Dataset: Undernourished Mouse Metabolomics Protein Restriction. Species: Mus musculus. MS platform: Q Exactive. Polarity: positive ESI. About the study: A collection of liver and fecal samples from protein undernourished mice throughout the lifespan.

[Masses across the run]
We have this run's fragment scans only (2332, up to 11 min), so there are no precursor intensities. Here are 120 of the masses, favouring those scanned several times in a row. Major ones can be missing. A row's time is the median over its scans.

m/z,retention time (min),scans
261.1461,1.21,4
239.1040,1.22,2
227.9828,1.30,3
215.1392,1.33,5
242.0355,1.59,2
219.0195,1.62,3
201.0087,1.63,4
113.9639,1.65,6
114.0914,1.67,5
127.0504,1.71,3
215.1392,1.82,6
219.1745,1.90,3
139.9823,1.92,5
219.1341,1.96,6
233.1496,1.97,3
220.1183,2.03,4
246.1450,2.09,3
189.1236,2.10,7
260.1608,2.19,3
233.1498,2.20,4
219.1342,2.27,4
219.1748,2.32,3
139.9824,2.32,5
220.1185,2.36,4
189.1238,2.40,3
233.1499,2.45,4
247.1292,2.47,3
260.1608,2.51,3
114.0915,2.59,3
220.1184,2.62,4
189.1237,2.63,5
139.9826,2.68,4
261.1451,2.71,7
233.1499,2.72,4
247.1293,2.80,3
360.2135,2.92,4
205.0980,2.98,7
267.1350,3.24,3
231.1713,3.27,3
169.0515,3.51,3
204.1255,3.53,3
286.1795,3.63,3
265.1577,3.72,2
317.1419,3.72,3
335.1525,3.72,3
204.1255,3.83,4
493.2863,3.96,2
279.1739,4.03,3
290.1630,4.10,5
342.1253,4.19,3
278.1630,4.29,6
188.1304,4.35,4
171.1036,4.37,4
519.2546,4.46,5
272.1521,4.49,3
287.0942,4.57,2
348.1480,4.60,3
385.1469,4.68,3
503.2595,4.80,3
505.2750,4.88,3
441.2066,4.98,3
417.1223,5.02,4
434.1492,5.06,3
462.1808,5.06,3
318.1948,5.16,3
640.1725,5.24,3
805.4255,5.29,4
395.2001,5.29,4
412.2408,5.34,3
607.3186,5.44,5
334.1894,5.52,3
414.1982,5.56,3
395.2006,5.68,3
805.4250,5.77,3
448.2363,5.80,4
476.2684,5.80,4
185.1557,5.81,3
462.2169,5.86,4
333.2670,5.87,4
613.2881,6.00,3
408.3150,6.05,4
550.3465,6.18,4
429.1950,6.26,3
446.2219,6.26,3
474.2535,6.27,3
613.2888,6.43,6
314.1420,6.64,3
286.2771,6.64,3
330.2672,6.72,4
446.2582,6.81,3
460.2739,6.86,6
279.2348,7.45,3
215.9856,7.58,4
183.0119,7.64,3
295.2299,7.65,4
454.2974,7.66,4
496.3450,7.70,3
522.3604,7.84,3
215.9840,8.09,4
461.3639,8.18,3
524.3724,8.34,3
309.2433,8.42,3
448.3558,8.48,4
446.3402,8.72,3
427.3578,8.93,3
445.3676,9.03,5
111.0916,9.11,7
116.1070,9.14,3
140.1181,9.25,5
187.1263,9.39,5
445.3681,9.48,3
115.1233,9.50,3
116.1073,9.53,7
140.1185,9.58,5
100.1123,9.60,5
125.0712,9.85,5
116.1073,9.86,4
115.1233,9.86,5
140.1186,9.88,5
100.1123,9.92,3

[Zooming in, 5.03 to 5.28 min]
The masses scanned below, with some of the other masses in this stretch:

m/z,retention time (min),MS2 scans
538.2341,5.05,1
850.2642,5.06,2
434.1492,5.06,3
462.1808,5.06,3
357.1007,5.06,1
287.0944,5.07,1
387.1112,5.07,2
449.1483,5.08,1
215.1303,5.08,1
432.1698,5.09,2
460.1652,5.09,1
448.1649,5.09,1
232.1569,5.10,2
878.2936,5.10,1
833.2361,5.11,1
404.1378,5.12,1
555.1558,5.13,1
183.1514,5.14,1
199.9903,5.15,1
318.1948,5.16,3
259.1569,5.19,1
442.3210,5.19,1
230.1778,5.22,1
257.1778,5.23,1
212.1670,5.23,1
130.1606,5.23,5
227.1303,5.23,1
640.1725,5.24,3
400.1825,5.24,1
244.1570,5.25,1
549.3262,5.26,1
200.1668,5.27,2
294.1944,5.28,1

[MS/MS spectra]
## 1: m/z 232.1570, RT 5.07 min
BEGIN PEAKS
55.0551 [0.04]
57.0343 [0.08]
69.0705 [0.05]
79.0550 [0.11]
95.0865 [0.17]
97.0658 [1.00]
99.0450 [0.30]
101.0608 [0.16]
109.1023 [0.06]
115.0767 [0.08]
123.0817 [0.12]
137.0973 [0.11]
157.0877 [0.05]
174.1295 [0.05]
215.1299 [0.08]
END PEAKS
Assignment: C11H22NO4+; most likely C11H18O4 as [M+NH4]+. No structure assigned. A better scan would help confirm this.
Peak assignments: m/z 215.1299 C11H19O4+; m/z 157.0877 C8H13O3+; m/z 137.0973 C9H13O+; m/z 123.0817 C8H11O+; m/z 115.0767 C6H11O2+; m/z 109.1023 C8H13+; m/z 101.0608 C5H9O2+; m/z 99.0450 C5H7O2+; m/z 97.0658 C6H9O+; m/z 95.0865 C7H11+; m/z 79.0550 C6H7+; m/z 69.0705 C5H9+; m/z 57.0343 C3H5O+; m/z 55.0551 C4H7+

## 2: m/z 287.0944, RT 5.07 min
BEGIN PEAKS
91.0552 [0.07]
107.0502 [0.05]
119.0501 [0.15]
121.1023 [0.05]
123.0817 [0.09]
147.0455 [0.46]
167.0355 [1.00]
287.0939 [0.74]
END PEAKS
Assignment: Ranked ion formulas (unconfirmed): C16H15O5+ 0.24; C13H19O5S+ 0.13. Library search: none.

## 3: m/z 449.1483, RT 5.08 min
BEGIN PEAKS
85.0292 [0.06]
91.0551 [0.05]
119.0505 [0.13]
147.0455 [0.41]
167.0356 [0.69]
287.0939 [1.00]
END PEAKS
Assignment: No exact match. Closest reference: naringenin-7-O-glucoside, O=C1CC(c2ccc(O)cc2)Oc2cc(OC3OC(CO)C(O)C(O)C3O)cc(O)c21 ([M+H]+ 435.1286), shifted by +14.0157 (+CH2). Likely C22H24O10, observed as [M+H]+. Likely change: one more CH2 (methylated form or homolog).
Peak assignments: m/z 287.0939 C16H15O5+; m/z 167.0356 C8H7O4+; m/z 147.0455 C9H7O2+; m/z 119.0505 C8H7O+; m/z 91.0551 C7H7+; m/z 85.0292 C4H5O2+

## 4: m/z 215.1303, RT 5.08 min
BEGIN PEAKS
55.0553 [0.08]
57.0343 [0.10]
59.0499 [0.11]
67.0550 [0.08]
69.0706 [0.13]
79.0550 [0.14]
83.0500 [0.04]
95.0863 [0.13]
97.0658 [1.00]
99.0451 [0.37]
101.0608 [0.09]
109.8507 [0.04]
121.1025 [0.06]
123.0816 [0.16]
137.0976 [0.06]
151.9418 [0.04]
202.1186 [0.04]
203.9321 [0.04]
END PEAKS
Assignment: Elutes with scan 1, and together they fit one molecule, C11H18O4, as [M+NH4]+ there and [M+H]+ here. That would make the ion C11H19O4+.
Peak assignments: m/z 137.0976 C9H13O+; m/z 123.0816 C8H11O+; m/z 121.1025 C9H13+; m/z 101.0608 C5H9O2+; m/z 99.0451 C5H7O2+; m/z 97.0658 C6H9O+; m/z 95.0863 C7H11+; m/z 83.0500 C5H7O+; m/z 79.0550 C6H7+; m/z 69.0706 C5H9+; m/z 67.0550 C5H7+; m/z 59.0499 C3H7O+; m/z 57.0343 C3H5O+; m/z 55.0553 C4H7+

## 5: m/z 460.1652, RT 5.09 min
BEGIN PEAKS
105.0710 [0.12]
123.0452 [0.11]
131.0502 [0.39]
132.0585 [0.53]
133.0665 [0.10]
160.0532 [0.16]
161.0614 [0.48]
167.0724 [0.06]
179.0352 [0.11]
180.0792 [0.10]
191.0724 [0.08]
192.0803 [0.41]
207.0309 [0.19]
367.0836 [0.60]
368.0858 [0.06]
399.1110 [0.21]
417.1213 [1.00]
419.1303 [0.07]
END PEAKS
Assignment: Ranked ion formulas (unconfirmed): C20H30NO9S+ 0.13; C23H26NO9+ 0.10. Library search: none.

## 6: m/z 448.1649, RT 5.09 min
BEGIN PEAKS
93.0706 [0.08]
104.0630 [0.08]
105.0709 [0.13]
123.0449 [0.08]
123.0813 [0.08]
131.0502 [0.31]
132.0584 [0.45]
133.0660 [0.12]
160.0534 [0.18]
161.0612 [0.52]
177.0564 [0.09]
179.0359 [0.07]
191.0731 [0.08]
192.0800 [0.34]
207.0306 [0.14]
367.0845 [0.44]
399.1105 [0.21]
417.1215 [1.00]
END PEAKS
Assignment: Neutral losses: CH5N to 417.1215. Ranked ion formulas (unconfirmed): C22H26NO9+ 0.09. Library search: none.

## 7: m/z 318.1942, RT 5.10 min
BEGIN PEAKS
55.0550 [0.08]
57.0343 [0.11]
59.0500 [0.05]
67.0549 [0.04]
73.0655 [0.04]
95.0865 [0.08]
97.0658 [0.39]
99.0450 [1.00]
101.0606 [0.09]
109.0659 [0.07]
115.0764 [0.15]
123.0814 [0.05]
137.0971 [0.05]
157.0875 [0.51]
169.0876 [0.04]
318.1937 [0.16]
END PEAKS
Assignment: C15H28NO6+; most likely C15H24O6 as [M+NH4]+. No structure assigned. A better scan would help confirm this.
Peak assignments: m/z 318.1937 C15H28NO6+ (precursor); m/z 169.0876 C9H13O3+; m/z 157.0875 C8H13O3+; m/z 137.0971 C9H13O+; m/z 123.0814 C8H11O+; m/z 115.0764 C6H11O2+; m/z 109.0659 C7H9O+; m/z 101.0606 C5H9O2+; m/z 99.0450 C5H7O2+; m/z 97.0658 C6H9O+; m/z 95.0865 C7H11+; m/z 73.0655 C4H9O+; m/z 67.0549 C5H7+; m/z 59.0500 C3H7O+; m/z 57.0343 C3H5O+; m/z 55.0550 C4H7+

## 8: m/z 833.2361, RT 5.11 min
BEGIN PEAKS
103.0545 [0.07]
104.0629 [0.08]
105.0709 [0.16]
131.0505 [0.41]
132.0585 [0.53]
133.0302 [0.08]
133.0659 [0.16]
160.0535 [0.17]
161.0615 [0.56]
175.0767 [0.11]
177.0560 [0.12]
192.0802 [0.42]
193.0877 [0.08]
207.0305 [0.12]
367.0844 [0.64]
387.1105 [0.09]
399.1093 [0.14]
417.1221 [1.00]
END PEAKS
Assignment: C42H41O18+; most likely C21H20O9 as [2M+H]+. No structure assigned. Another ion of the same compound would help confirm this.
Peak assignments: m/z 399.1093 C21H19O8+; m/z 207.0305 C10H7O5+; m/z 193.0877 C11H13O3+; m/z 177.0560 C10H9O3+; m/z 175.0767 C11H11O2+; m/z 161.0615 C10H9O2+; m/z 133.0659 C9H9O+; m/z 133.0302 C8H5O2+; m/z 131.0505 C9H7O+; m/z 105.0709 C8H9+; m/z 103.0545 C8H7+

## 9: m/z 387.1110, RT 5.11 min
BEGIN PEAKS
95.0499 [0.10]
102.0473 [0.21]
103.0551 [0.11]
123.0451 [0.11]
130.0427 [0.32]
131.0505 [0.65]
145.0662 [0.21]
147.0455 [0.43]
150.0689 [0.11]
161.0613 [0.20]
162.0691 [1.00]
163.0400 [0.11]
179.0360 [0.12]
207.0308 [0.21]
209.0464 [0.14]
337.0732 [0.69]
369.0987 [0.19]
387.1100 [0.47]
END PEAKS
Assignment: Ion formula C20H19O8+; adduct and structure open. Class: Coumarinolignans. A better scan would help confirm this.
Peak assignments: m/z 387.1100 C20H19O8+ (precursor); m/z 369.0987 C20H17O7+; m/z 337.0732 C19H13O6+; m/z 209.0464 C10H9O5+; m/z 207.0308 C10H7O5+; m/z 179.0360 C9H7O4+; m/z 163.0400 C9H7O3+; m/z 161.0613 C10H9O2+; m/z 147.0455 C9H7O2+; m/z 145.0662 C10H9O+; m/z 131.0505 C9H7O+; m/z 123.0451 C7H7O2+; m/z 103.0551 C8H7+; m/z 95.0499 C6H7O+

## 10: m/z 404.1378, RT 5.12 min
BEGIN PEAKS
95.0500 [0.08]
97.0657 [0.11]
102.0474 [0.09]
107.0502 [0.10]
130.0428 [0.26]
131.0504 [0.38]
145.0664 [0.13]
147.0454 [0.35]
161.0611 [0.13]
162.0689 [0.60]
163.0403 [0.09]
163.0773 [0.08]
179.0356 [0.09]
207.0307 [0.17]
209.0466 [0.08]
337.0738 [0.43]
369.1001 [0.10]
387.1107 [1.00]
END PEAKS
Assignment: [M+NH4]+ of C20H18O8; probably Cleomiscosin A, COc1cc(C2Oc3c(OC)cc4ccc(=O)oc4c3OC2CO)ccc1O or a near isomer.
Structure candidates for C20H18O8 [M+NH4]+, most likely first: 0.36 Cleomiscosin A, COc1cc(C2Oc3c(OC)cc4ccc(=O)oc4c3OC2CO)ccc1O; 0.19 Cleomiscosin B, COc1cc(C2Oc3c(c(OC)cc4ccc(=O)oc34)OC2CO)ccc1O; 0.05 COc1ccc(C2Oc3c(OC)cc4ccc(=O)oc4c3OC2CO)cc1O; 0.40 something else
Peak assignments: m/z 387.1107 C20H19O8+; m/z 369.1001 C20H17O7+; m/z 337.0738 C19H13O6+; m/z 209.0466 C10H9O5+; m/z 207.0307 C10H7O5+; m/z 179.0356 C9H7O4+; m/z 163.0773 C10H11O2+; m/z 163.0403 C9H7O3+; m/z 161.0611 C10H9O2+; m/z 147.0454 C9H7O2+; m/z 145.0664 C10H9O+; m/z 131.0504 C9H7O+; m/z 107.0502 C7H7O+; m/z 97.0657 C6H9O+; m/z 95.0500 C6H7O+

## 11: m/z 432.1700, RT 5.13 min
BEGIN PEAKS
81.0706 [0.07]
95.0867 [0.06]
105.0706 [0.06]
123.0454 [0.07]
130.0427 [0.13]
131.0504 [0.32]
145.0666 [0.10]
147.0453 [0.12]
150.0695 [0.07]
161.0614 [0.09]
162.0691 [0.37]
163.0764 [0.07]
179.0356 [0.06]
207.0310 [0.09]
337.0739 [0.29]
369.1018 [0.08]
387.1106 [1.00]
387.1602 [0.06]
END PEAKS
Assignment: Tentative composition C22H26NO8+. A better scan would help confirm this.
Peak assignments: m/z 387.1106 C20H19O8+; m/z 369.1018 C20H17O7+; m/z 337.0739 C19H13O6+; m/z 207.0310 C10H7O5+; m/z 179.0356 C9H7O4+; m/z 163.0764 C10H11O2+; m/z 161.0614 C10H9O2+; m/z 147.0453 C9H7O2+; m/z 145.0666 C10H9O+; m/z 131.0504 C9H7O+; m/z 123.0454 C7H7O2+; m/z 105.0706 C8H9+; m/z 95.0867 C7H11+; m/z 81.0706 C6H9+

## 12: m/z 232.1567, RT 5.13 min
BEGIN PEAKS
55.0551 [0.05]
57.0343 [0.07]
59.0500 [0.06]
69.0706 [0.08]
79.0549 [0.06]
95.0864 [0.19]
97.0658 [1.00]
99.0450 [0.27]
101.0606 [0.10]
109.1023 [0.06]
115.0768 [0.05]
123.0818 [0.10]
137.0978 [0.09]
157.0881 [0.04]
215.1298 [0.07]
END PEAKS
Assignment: C11H22NO4+; most likely C11H18O4 as [M+NH4]+. No structure assigned. A better scan would help confirm this.
Peak assignments: m/z 215.1298 C11H19O4+; m/z 157.0881 C8H13O3+; m/z 137.0978 C9H13O+; m/z 123.0818 C8H11O+; m/z 115.0768 C6H11O2+; m/z 109.1023 C8H13+; m/z 101.0606 C5H9O2+; m/z 99.0450 C5H7O2+; m/z 97.0658 C6H9O+; m/z 95.0864 C7H11+; m/z 79.0549 C6H7+; m/z 69.0706 C5H9+; m/z 59.0500 C3H7O+; m/z 57.0343 C3H5O+; m/z 55.0551 C4H7+

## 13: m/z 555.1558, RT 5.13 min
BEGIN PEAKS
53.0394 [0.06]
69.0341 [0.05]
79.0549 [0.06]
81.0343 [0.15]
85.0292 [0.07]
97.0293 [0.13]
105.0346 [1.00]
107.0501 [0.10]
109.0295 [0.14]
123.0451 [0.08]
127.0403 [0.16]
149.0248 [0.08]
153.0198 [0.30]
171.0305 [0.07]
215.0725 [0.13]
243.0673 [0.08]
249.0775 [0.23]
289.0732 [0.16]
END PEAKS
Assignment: Ion formula C28H27O12+; adduct and structure open.
Peak assignments: m/z 289.0732 C15H13O6+; m/z 249.0775 C13H13O5+; m/z 243.0673 C14H11O4+; m/z 215.0725 C13H11O3+; m/z 171.0305 C7H7O5+; m/z 153.0198 C7H5O4+; m/z 149.0248 C8H5O3+; m/z 127.0403 C6H7O3+; m/z 123.0451 C7H7O2+; m/z 109.0295 C6H5O2+; m/z 107.0501 C7H7O+; m/z 105.0346 C7H5O+; m/z 97.0293 C5H5O2+; m/z 85.0292 C4H5O2+; m/z 81.0343 C5H5O+; m/z 79.0549 C6H7+; m/z 69.0341 C4H5O+; m/z 53.0394 C4H5+

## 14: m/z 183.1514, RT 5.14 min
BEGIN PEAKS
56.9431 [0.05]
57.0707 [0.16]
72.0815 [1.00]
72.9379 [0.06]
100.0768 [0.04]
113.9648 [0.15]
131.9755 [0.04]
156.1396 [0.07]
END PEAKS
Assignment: C10H19N2O+; most likely C10H18N2O as [M+H]+. No structure assigned. A better scan would help confirm this.
Peak assignments: m/z 156.1396 C9H18NO+; m/z 100.0768 C5H10NO+; m/z 72.0815 C4H10N+; m/z 57.0707 C4H9+

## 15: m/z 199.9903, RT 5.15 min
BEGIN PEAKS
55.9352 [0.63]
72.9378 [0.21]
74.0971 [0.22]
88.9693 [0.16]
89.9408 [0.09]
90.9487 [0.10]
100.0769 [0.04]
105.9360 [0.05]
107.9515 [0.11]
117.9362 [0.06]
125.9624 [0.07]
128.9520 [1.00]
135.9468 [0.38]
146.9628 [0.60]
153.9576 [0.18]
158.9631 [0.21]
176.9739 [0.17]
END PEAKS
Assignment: Reads as inorganic or metal-containing ion.

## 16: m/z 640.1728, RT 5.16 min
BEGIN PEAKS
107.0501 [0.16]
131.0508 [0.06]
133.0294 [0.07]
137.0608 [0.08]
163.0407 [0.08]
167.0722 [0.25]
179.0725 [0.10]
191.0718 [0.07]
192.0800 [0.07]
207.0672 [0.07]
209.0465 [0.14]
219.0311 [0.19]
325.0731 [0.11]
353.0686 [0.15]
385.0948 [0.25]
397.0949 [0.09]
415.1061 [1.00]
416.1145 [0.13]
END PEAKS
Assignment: C31H30NO14+; most likely C31H26O14 as [M+NH4]+. No structure assigned. A better scan would help confirm this.
Peak assignments: m/z 416.1145 C24H18NO6+; m/z 325.0731 C18H13O6+; m/z 219.0311 C11H7O5+; m/z 209.0465 C10H9O5+; m/z 207.0672 C11H11O4+; m/z 192.0800 C14H10N+; m/z 191.0718 C11H11O3+; m/z 179.0725 C10H11O3+; m/z 167.0722 C9H11O3+; m/z 163.0407 C9H7O3+; m/z 137.0608 C8H9O2+; m/z 133.0294 C8H5O2+; m/z 131.0508 C9H7O+; m/z 107.0501 C7H7O+

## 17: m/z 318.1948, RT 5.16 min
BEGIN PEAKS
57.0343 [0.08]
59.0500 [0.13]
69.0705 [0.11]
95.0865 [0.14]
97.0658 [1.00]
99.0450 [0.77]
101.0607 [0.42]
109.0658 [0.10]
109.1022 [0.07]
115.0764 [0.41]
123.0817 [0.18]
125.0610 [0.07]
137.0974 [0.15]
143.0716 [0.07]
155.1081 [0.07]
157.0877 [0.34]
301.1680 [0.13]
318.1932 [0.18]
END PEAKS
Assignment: C15H28NO6+; most likely C15H24O6 as [M+NH4]+. No structure assigned. A better scan would help confirm this.
Peak assignments: m/z 318.1932 C15H28NO6+ (precursor); m/z 301.1680 C15H25O6+; m/z 157.0877 C8H13O3+; m/z 155.1081 C9H15O2+; m/z 143.0716 C7H11O3+; m/z 137.0974 C9H13O+; m/z 125.0610 C7H9O2+; m/z 123.0817 C8H11O+; m/z 115.0764 C6H11O2+; m/z 109.1022 C8H13+; m/z 109.0658 C7H9O+; m/z 101.0607 C5H9O2+; m/z 99.0450 C5H7O2+; m/z 97.0658 C6H9O+; m/z 95.0865 C7H11+; m/z 69.0705 C5H9+; m/z 59.0500 C3H7O+; m/z 57.0343 C3H5O+

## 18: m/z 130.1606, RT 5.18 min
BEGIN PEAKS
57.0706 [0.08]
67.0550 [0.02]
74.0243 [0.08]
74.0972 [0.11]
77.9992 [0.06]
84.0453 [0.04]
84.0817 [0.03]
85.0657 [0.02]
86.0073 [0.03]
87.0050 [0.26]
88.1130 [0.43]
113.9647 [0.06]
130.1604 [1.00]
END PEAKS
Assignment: Ion formula C8H20N+; adduct and structure open. Class: Organonitrogen compounds. A better scan would help confirm this.
Peak assignments: m/z 130.1604 C8H20N+ (precursor); m/z 88.1130 C5H14N+; m/z 74.0972 C4H12N+; m/z 57.0706 C4H9+

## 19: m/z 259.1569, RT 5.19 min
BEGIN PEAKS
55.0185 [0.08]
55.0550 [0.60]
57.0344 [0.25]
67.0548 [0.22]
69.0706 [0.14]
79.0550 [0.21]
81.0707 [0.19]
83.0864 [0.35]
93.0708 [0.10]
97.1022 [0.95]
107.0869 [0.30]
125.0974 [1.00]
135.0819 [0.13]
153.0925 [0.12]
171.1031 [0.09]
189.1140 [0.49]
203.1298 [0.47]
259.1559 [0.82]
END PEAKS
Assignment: C13H23O5+; most likely C13H22O5 as [M+H]+. No structure assigned. A better scan would help confirm this.
Structure candidates for C13H22O5 [M+H]+, most likely first: 0.04 COC(=O)CCCCCCCC(=O)OCC1CO1 (in silico); 0.03 9-[(3-methyloxiran-2-yl)methoxy]-9-oxononanoic acid, CC1OC1COC(=O)CCCCCCCC(=O)O; 0.03 10-(oxiran-2-ylmethoxy)-10-oxodecanoic acid, O=C(O)CCCCCCCCC(=O)OCC1CO1; 0.90 something else
Peak assignments: m/z 259.1559 C13H23O5+ (precursor); m/z 203.1298 C10H19O4+; m/z 189.1140 C9H17O4+; m/z 171.1031 C9H15O3+; m/z 153.0925 C9H13O2+; m/z 135.0819 C9H11O+; m/z 125.0974 C8H13O+; m/z 107.0869 C8H11+; m/z 97.1022 C7H13+; m/z 93.0708 C7H9+; m/z 83.0864 C6H11+; m/z 81.0707 C6H9+; m/z 79.0550 C6H7+; m/z 69.0706 C5H9+; m/z 67.0548 C5H7+; m/z 57.0344 C3H5O+; m/z 55.0550 C4H7+; m/z 55.0185 C3H3O+

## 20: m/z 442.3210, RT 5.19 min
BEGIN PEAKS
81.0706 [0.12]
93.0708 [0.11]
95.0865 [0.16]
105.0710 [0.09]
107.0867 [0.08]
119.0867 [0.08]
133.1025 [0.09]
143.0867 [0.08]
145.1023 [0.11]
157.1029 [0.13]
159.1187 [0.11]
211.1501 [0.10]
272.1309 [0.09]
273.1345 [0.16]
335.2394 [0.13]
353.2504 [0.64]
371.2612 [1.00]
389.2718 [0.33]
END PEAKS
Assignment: Low-mass fragments fit 107.0867 C8H11+, 95.0865 C7H11+, 93.0708 C7H9+, 81.0706 C6H9+. Ranked ion formulas (unconfirmed): C24H44NO6+ 0.16. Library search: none.

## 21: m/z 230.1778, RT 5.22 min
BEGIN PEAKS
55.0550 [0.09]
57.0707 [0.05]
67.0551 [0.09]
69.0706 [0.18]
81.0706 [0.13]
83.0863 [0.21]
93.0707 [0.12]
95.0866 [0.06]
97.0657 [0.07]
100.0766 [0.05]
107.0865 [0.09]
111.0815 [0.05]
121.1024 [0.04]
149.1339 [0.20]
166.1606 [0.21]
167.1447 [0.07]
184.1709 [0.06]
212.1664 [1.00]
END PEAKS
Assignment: C12H24NO3+; most likely C12H23NO3 as [M+H]+. No structure assigned. A better scan would help confirm this.
Structure candidates for C12H23NO3 [M+H]+, most likely first: 0.19 12-amino-12-oxododecanoic acid, NC(=O)CCCCCCCCCCC(=O)O (in silico); 0.81 something else
Peak assignments: m/z 212.1664 C12H22NO2+; m/z 184.1709 C11H22NO+; m/z 167.1447 C11H19O+; m/z 166.1606 C11H20N+; m/z 149.1339 C11H17+; m/z 121.1024 C9H13+; m/z 111.0815 C7H11O+; m/z 107.0865 C8H11+; m/z 100.0766 C5H10NO+; m/z 97.0657 C6H9O+; m/z 95.0866 C7H11+; m/z 93.0707 C7H9+; m/z 83.0863 C6H11+; m/z 81.0706 C6H9+; m/z 69.0706 C5H9+; m/z 67.0551 C5H7+; m/z 57.0707 C4H9+; m/z 55.0550 C4H7+

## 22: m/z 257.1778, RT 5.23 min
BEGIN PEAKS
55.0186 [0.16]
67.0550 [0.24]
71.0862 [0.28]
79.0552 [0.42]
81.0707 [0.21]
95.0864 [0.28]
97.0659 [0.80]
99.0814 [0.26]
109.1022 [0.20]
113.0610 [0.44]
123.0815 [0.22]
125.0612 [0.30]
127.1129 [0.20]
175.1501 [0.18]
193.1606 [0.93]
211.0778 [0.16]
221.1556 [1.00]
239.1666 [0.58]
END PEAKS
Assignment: C14H25O4+; most likely C14H24O4 as [M+H]+. No structure assigned. A better scan would help confirm this.
Peak assignments: m/z 239.1666 C14H23O3+; m/z 221.1556 C14H21O2+; m/z 193.1606 C13H21O+; m/z 175.1501 C13H19+; m/z 127.1129 C8H15O+; m/z 125.0612 C7H9O2+; m/z 123.0815 C8H11O+; m/z 113.0610 C6H9O2+; m/z 109.1022 C8H13+; m/z 99.0814 C6H11O+; m/z 97.0659 C6H9O+; m/z 95.0864 C7H11+; m/z 81.0707 C6H9+; m/z 79.0552 C6H7+; m/z 71.0862 C5H11+; m/z 67.0550 C5H7+; m/z 55.0186 C3H3O+

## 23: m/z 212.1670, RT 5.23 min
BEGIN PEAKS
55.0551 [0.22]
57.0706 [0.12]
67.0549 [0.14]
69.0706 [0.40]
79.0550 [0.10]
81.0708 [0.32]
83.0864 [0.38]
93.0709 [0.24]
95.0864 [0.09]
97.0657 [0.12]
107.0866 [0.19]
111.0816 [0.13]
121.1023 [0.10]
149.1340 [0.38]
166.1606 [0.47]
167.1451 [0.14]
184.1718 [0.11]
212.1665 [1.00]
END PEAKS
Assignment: Appears at about the same time as scan 21, and together they fit one molecule, C12H23NO3, as [M+H]+ there and [M+H-H2O]+ here. That would make the ion C12H22NO2+.
Peak assignments: m/z 212.1665 C12H22NO2+ (precursor); m/z 167.1451 C11H19O+; m/z 166.1606 C11H20N+; m/z 149.1340 C11H17+; m/z 121.1023 C9H13+; m/z 111.0816 C7H11O+; m/z 107.0866 C8H11+; m/z 97.0657 C6H9O+; m/z 95.0864 C7H11+; m/z 93.0709 C7H9+; m/z 83.0864 C6H11+; m/z 81.0708 C6H9+; m/z 79.0550 C6H7+; m/z 69.0706 C5H9+; m/z 67.0549 C5H7+; m/z 57.0706 C4H9+; m/z 55.0551 C4H7+

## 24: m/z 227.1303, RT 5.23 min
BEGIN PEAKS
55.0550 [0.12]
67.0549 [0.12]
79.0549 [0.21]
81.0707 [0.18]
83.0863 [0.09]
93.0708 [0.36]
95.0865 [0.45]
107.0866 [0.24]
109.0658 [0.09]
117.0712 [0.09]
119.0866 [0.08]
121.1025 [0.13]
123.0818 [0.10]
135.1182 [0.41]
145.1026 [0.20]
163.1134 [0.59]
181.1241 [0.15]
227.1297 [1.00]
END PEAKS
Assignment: C12H19O4+; most likely C12H18O4 as [M+H]+. No structure assigned. A better scan would help confirm this.
Peak assignments: m/z 227.1297 C12H19O4+ (precursor); m/z 181.1241 C11H17O2+; m/z 163.1134 C11H15O+; m/z 145.1026 C11H13+; m/z 135.1182 C10H15+; m/z 123.0818 C8H11O+; m/z 121.1025 C9H13+; m/z 119.0866 C9H11+; m/z 117.0712 C9H9+; m/z 109.0658 C7H9O+; m/z 107.0866 C8H11+; m/z 95.0865 C7H11+; m/z 93.0708 C7H9+; m/z 83.0863 C6H11+; m/z 81.0707 C6H9+; m/z 79.0549 C6H7+; m/z 67.0549 C5H7+; m/z 55.0550 C4H7+

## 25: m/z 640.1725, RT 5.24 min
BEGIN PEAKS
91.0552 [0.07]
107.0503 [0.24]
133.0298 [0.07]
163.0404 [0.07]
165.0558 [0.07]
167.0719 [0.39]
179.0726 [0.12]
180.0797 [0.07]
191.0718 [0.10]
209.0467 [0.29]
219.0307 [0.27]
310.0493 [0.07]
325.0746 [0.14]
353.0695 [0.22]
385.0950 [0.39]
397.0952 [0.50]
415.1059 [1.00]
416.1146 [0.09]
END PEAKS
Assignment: Tentative composition C31H30NO14+. A better scan would help confirm this.
Peak assignments: m/z 416.1146 C24H18NO6+; m/z 219.0307 C11H7O5+; m/z 209.0467 C10H9O5+; m/z 191.0718 C11H11O3+; m/z 180.0797 C13H10N+; m/z 179.0726 C10H11O3+; m/z 167.0719 C9H11O3+; m/z 165.0558 C9H9O3+; m/z 163.0404 C9H7O3+; m/z 133.0298 C8H5O2+; m/z 107.0503 C7H7O+; m/z 91.0552 C7H7+

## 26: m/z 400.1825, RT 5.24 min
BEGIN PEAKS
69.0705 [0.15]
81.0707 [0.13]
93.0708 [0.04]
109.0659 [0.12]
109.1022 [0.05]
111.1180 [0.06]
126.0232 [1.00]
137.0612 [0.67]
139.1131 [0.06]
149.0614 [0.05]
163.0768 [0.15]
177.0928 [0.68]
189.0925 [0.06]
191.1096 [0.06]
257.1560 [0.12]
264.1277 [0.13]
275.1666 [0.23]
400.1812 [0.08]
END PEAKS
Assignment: Tentative composition C19H30NO6S+. A better scan would help confirm this.
Structure candidates for C19H29NO6S [M+H]+, most likely first: 0.11 Cc1cc(O)cc2c1OC(C)(CCCC(C)C(=O)NCCS(=O)(=O)O)CC2 (in silico); 0.89 something else
Peak assignments: m/z 400.1812 C19H30NO6S+ (precursor); m/z 264.1277 C11H22NO4S+; m/z 191.1096 C9H19O2S+; m/z 189.0925 C12H13O2+; m/z 163.0768 C10H11O2+; m/z 149.0614 C9H9O2+; m/z 139.1131 C9H15O+; m/z 137.0612 C8H9O2+; m/z 126.0232 C2H8NO3S+; m/z 111.1180 C8H15+; m/z 109.1022 C8H13+; m/z 109.0659 C7H9O+; m/z 93.0708 C7H9+; m/z 81.0707 C6H9+; m/z 69.0705 C5H9+

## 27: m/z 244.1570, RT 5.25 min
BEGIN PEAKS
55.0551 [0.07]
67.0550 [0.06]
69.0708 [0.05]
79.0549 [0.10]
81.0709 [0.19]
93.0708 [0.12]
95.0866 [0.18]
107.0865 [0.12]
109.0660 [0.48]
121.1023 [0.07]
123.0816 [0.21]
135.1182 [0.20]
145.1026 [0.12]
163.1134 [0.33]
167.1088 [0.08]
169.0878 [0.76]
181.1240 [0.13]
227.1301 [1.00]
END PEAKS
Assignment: Elutes with scan 24, and the two masses fit one molecule, C12H18O4, as [M+H]+ there and [M+NH4]+ here. That would make the ion C12H22NO4+.
Peak assignments: m/z 227.1301 C12H19O4+; m/z 181.1240 C11H17O2+; m/z 169.0878 C9H13O3+; m/z 167.1088 C10H15O2+; m/z 163.1134 C11H15O+; m/z 145.1026 C11H13+; m/z 135.1182 C10H15+; m/z 123.0816 C8H11O+; m/z 121.1023 C9H13+; m/z 109.0660 C7H9O+; m/z 107.0865 C8H11+; m/z 95.0866 C7H11+; m/z 93.0708 C7H9+; m/z 81.0709 C6H9+; m/z 79.0549 C6H7+; m/z 69.0708 C5H9+; m/z 67.0550 C5H7+; m/z 55.0551 C4H7+

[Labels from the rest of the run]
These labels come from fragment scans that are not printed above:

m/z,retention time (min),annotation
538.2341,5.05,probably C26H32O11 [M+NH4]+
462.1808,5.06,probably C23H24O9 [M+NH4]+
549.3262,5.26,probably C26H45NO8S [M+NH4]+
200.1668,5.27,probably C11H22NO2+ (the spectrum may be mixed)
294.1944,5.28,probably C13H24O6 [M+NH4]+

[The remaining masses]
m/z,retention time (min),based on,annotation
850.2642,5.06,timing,probably [2M+NH4]+ of the molecule that gives 833.2361 (C21H20O9)
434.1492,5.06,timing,probably [M+NH4]+ of the molecule that gives 833.2361 (C21H20O9)
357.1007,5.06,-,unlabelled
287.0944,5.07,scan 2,unlabelled
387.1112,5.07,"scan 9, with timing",probably [M+H]+ of the molecule that gives 404.1378 (likely Cleomiscosin A or an isomer)
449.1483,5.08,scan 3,probably C22H24O10 [M+H]+
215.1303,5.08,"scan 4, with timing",probably [M+H]+ of the molecule that gives 232.1569 (C11H18O4)
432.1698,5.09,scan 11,tentatively C22H26NO8+
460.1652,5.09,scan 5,unlabelled
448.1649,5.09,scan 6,unlabelled
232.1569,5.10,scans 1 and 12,probably C11H18O4 [M+NH4]+
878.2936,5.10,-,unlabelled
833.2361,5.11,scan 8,probably C21H20O9 [2M+H]+
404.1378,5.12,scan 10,"likely Cleomiscosin A or an isomer, C20H18O8 [M+NH4]+"
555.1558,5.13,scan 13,C28H27O12+
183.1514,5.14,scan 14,probably C10H18N2O [M+H]+
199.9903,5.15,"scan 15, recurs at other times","probably an inorganic or metal-containing ion (perhaps background, or a peak's tail)"
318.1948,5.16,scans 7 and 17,probably C15H24O6 [M+NH4]+
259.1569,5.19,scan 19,probably C13H22O5 [M+H]+
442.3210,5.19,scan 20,unlabelled
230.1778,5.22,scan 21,probably C12H23NO3 [M+H]+
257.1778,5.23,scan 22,probably C14H24O4 [M+H]+
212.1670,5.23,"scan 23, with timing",probably [M+H-H2O]+ of the molecule that gives 230.1778 (C12H23NO3)
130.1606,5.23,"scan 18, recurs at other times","probably C8H20N+ (perhaps background, or a peak's tail)"
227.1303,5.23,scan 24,probably C12H18O4 [M+H]+
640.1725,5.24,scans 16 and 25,probably C31H26O14 [M+NH4]+
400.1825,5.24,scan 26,tentatively C19H30NO6S+
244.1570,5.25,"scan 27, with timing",probably [M+NH4]+ of the molecule that gives 227.1303 (C12H18O4)

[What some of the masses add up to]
- At 5.10 min, 2 masses probably come from one molecule, C11H18O4: 232.1569 [M+NH4]+ and 215.1303 [M+H]+.
- At 5.11 min, 3 masses probably come from one molecule, C21H20O9: 833.2361 [2M+H]+, 434.1492 [M+NH4]+ and 850.2642 [2M+NH4]+.
- At 5.12 min, 2 masses probably come from one molecule, likely Cleomiscosin A or an isomer (C20H18O8): 404.1378 [M+NH4]+ and 387.1112 [M+H]+.
- At 5.22 min, 2 masses probably come from one molecule, C12H23NO3: 230.1778 [M+H]+ and 212.1670 [M+H-H2O]+.
- At 5.23 min, 2 masses probably come from one molecule, C12H18O4: 227.1303 [M+H]+ and 244.1570 [M+NH4]+.